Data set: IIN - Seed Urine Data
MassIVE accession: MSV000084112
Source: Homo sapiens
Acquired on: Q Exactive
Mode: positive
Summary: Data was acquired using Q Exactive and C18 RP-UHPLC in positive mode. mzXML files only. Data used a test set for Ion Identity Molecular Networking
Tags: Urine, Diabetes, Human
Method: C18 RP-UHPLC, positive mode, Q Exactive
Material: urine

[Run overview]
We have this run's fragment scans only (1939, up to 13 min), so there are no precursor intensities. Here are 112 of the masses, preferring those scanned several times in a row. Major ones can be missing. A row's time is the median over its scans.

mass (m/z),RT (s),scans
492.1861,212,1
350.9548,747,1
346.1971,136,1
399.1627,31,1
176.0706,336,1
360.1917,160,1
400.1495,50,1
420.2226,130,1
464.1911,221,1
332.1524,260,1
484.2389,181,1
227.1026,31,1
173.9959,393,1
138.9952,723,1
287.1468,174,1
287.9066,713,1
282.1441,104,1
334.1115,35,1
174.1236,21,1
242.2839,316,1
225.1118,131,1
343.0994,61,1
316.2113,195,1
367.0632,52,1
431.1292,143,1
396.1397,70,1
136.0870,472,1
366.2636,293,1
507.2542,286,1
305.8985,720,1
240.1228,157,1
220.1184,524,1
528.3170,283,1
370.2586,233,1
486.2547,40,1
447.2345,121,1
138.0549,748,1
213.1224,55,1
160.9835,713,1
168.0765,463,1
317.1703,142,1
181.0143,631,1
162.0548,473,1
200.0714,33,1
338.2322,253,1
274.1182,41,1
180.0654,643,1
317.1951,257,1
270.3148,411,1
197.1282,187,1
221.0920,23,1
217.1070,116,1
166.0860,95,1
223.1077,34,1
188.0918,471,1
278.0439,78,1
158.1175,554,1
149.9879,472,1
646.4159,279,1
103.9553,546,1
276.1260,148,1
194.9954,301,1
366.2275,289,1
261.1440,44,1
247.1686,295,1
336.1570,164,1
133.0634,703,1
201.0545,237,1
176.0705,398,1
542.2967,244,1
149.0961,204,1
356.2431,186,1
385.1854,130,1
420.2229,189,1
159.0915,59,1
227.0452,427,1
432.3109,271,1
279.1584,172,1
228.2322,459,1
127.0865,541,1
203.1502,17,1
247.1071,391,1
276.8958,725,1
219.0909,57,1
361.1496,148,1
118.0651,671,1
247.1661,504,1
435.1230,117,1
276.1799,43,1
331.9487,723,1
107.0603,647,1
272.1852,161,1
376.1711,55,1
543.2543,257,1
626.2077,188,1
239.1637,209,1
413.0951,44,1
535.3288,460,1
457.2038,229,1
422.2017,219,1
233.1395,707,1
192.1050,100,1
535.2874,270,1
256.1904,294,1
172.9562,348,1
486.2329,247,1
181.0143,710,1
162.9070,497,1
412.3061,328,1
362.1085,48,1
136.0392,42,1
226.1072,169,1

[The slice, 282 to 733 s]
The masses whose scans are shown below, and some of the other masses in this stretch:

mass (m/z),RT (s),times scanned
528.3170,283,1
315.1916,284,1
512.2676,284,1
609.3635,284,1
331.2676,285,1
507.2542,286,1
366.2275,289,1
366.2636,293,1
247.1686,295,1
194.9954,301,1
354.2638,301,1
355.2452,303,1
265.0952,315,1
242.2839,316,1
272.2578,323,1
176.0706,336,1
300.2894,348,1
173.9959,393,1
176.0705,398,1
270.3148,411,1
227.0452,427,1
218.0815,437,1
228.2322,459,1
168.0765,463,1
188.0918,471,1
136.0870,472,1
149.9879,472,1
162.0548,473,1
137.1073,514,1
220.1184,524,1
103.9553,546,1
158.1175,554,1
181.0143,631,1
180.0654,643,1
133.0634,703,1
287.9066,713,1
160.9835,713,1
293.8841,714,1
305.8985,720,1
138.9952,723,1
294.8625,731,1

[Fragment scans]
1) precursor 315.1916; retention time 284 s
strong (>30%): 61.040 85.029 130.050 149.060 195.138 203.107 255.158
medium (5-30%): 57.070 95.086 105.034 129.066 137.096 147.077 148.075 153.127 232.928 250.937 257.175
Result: By mass alone: 147.077 C5H11N2O3+, 137.096 C9H13O+, 130.050 C5H8NO3+, 129.066 C5H9N2O2+, 95.086 C7H11+, 85.029 C4H5O2+, 57.070 C4H9+. Candidate ion formulas, none certain: C15H27N2O5+, score 0.32. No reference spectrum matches.

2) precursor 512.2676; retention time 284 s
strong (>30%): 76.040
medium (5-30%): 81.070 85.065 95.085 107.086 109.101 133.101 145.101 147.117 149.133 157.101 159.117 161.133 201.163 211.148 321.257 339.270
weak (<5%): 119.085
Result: C26H42NO7S+; most likely C26H41NO7S as [M+H]+. No structure assigned. (p = 0.71). Class: Steroids and steroid derivatives.
Fragment ions:
m/z 339.270 C24H35O+
m/z 321.257 C24H33+
m/z 211.148 C16H19+
m/z 161.133 C12H17+
m/z 159.117 C12H15+
m/z 157.101 C12H13+
m/z 149.133 C11H17+
m/z 147.117 C11H15+
m/z 145.101 C11H13+
m/z 133.101 C10H13+
m/z 119.085 C9H11+
m/z 109.101 C8H13+
m/z 107.086 C8H11+
m/z 95.085 C7H11+
m/z 85.065 C5H9O+
m/z 81.070 C6H9+
m/z 76.040 C2H6NO2+
Possible structures (probability):
CC(CCC(=O)NCC(=O)O)C1CCC2C3CC=C4CC(OS(=O)(=O)O)CCC4(C)C3CCC12C as [M+H]+ (0.27)
CC(CCC(=O)NCC(=O)O)C1CCC2C3C(O)CC4CC(OS(=O)(=O)O)CCC4(C)C3CCC12C as [M+H-H2O]+ (0.05)
none of these (0.68)

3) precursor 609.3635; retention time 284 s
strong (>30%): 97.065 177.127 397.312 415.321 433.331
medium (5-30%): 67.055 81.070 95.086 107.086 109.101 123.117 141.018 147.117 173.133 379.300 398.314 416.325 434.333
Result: C33H53O10+; most likely C33H52O10 as [M+H]+. No structure assigned. (p = 0.87). Class: Steroids and steroid derivatives.
Fragment ions:
m/z 433.331 C27H45O4+
m/z 415.321 C27H43O3+
m/z 397.312 C27H41O2+
m/z 379.300 C27H39O+
m/z 177.127 C12H17O+
m/z 173.133 C13H17+
m/z 147.117 C11H15+
m/z 141.018 C6H5O4+
m/z 123.117 C9H15+
m/z 109.101 C8H13+
m/z 107.086 C8H11+
m/z 97.065 C6H9O+
m/z 95.086 C7H11+
m/z 81.070 C6H9+
m/z 67.055 C5H7+

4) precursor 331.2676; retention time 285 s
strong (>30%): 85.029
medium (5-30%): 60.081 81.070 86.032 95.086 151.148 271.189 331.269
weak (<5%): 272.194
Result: Ion formula probably C18H36NO4+. (p = 0.88) Class: Fatty Acyls. What was isolated is the M+1 isotope of that ion.

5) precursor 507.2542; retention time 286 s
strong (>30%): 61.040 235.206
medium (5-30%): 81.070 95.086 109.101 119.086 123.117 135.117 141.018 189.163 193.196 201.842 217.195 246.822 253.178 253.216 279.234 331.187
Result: By mass alone: 135.117 C10H15+, 123.117 C9H15+, 119.086 C9H11+, 109.101 C8H13+, 95.086 C7H11+, 81.070 C6H9+. No formula scored well. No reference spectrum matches.

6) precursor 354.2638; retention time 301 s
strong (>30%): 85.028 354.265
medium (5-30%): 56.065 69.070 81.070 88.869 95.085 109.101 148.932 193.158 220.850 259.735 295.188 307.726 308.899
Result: Ion formula C20H36NO4+; adduct and structure open. (p = 1.00). Class: Fatty Acyls.
Fragment ions:
m/z 354.265 C20H36NO4+ (precursor)
m/z 109.101 C8H13+
m/z 95.085 C7H11+
m/z 85.028 C4H5O2+
m/z 81.070 C6H9+
m/z 69.070 C5H9+

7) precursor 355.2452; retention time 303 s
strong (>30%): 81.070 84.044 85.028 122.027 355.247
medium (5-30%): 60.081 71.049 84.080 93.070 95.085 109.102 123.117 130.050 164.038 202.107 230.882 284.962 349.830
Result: By mass alone: 130.050 C5H8NO3+, 123.117 C9H15+, 109.102 C8H13+, 95.085 C7H11+, 93.070 C7H9+, 85.028 C4H5O2+, 84.080 C5H10N+, 84.044 C4H6NO+, 81.070 C6H9+, 71.049 C4H7O+, 60.081 C3H10N+. No formula scored well. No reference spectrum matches.

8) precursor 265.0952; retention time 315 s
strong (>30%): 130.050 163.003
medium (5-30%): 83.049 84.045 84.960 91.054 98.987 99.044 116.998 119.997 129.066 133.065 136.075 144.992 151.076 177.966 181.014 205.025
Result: Ion formula probably C16H13N2O2+. The call may need more than this one scan. Much of the strong signal is not assigned to this ion.

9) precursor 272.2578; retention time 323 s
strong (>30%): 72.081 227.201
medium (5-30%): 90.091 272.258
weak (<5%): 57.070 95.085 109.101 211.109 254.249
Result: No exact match. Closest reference: Lauryl diethanolamide, CCCCCCCCCCCC(=O)N(CCO)CCO ([M+H]+ 288.2533), shifted by -15.9949 (-O). That gives C16H33NO2 ([M+H]+). Suggests one oxygen fewer (a deoxy form). The scaffold is a hypothesis.
Fragment ions:
m/z 272.258 C16H34NO2+ (precursor)
m/z 227.201 C14H27O2+ (C2H7N lost)
m/z 109.101 C8H13+
m/z 95.085 C7H11+
m/z 90.091 C4H12NO+
m/z 72.081 C4H10N+
m/z 57.070 C4H9+

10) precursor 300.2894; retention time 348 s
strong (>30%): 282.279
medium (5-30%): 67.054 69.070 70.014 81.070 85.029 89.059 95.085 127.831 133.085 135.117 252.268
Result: C18H38NO2+; most likely C18H37NO2 as [M+H]+. No structure assigned. (p = 0.98). Class: Organooxygen compounds.
Fragment ions:
m/z 282.279 C18H36NO+ (H2O lost)
m/z 252.268 C17H34N+ (CH4O2 lost)
m/z 135.117 C10H15+
m/z 95.085 C7H11+
m/z 85.029 C4H5O2+
m/z 81.070 C6H9+
m/z 69.070 C5H9+
m/z 67.054 C5H7+

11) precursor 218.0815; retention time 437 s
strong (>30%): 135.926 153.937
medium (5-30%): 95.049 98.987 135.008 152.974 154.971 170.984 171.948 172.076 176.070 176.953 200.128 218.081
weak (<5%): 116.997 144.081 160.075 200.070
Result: Ion formula probably C12H12NO3+. The call may need more than this one scan. Much of the strong signal is not assigned to this ion.

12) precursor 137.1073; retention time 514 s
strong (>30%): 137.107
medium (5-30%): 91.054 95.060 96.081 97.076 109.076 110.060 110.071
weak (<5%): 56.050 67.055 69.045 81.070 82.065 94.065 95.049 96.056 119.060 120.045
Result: C8H13N2+; most likely C8H12N2 as [M+H]+. No structure assigned. (p = 0.95).
Fragment ions:
m/z 137.107 C8H13N2+ (precursor)
m/z 109.076 C6H9N2+ (C2H4 lost)
m/z 97.076 C5H9N2+ (C3H4 lost)
m/z 96.081 C6H10N+ (C2H3N lost)
m/z 95.060 C5H7N2+ (C3H6 lost)
m/z 94.065 C6H8N+ (C2H5N lost)
m/z 91.054 C7H7+ (CH6N2 lost)
m/z 82.065 C5H8N+ (C3H5N lost)
m/z 81.070 C6H9+ (C2H4N2 lost)
m/z 69.045 C3H5N2+ (C5H8 lost)
m/z 67.055 C5H7+ (C3H6N2 lost)
m/z 56.050 C3H6N+ (C5H7N lost)
Possible structures (probability):
Milameline, CON=CC1=CCCN(C)C1 as [M+H-H2O]+ (0.10)
6,7,8,9-tetrahydro-4H-pyrido[1,2-a]pyrimidine, C1=CN=C2CCCCN2C1 as [M+H]+ (0.09)
5-methyl-1,2,3,4-tetrahydropyrrolo[1,2-b]pyridazine, Cc1ccn2c1CCCN2 as [M+H]+ (0.07)
none of these (0.74)

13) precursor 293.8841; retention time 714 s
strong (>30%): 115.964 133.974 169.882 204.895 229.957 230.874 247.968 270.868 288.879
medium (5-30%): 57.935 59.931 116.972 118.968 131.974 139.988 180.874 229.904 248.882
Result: Reads as inorganic or metal-containing ion. (p = 0.80)

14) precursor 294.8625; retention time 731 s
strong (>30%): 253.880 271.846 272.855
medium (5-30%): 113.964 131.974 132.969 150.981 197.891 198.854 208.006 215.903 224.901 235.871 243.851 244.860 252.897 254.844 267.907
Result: Reads as inorganic or metal-containing ion. (p = 0.80)

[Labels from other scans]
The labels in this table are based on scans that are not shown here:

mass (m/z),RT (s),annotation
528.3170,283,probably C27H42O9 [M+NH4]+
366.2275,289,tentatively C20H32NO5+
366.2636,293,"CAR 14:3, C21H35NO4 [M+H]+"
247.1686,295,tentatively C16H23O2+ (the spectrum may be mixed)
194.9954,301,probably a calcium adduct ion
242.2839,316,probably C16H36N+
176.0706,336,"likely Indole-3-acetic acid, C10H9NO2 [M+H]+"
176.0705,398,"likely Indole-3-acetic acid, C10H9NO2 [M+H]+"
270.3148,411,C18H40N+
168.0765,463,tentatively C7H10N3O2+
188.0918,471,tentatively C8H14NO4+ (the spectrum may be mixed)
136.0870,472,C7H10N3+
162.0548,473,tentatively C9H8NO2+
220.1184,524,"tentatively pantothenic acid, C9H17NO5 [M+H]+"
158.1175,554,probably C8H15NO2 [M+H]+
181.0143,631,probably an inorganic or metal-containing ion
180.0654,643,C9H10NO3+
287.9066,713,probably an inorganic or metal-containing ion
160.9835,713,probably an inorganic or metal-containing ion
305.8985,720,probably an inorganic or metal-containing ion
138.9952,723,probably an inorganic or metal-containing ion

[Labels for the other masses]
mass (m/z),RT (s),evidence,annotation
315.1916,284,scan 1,not assigned
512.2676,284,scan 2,probably C26H41NO7S [M+H]+
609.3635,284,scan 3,probably C33H52O10 [M+H]+
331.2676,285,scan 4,perhaps an isotope peak of C18H36NO4+
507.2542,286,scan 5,not assigned
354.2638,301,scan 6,C20H36NO4+
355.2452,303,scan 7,not assigned
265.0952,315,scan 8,tentatively C16H13N2O2+ (the spectrum may be mixed)
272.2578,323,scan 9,probably C16H33NO2 [M+H]+
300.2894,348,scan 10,probably C18H37NO2 [M+H]+
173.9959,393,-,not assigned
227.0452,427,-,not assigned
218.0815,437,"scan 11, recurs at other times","tentatively C12H12NO3+ (the spectrum may be mixed) (perhaps background, or a peak's tail)"
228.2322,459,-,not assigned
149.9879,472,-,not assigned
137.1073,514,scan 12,probably C8H12N2 [M+H]+
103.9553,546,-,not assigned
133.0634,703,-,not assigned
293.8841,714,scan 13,probably an inorganic or metal-containing ion
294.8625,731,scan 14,probably an inorganic or metal-containing ion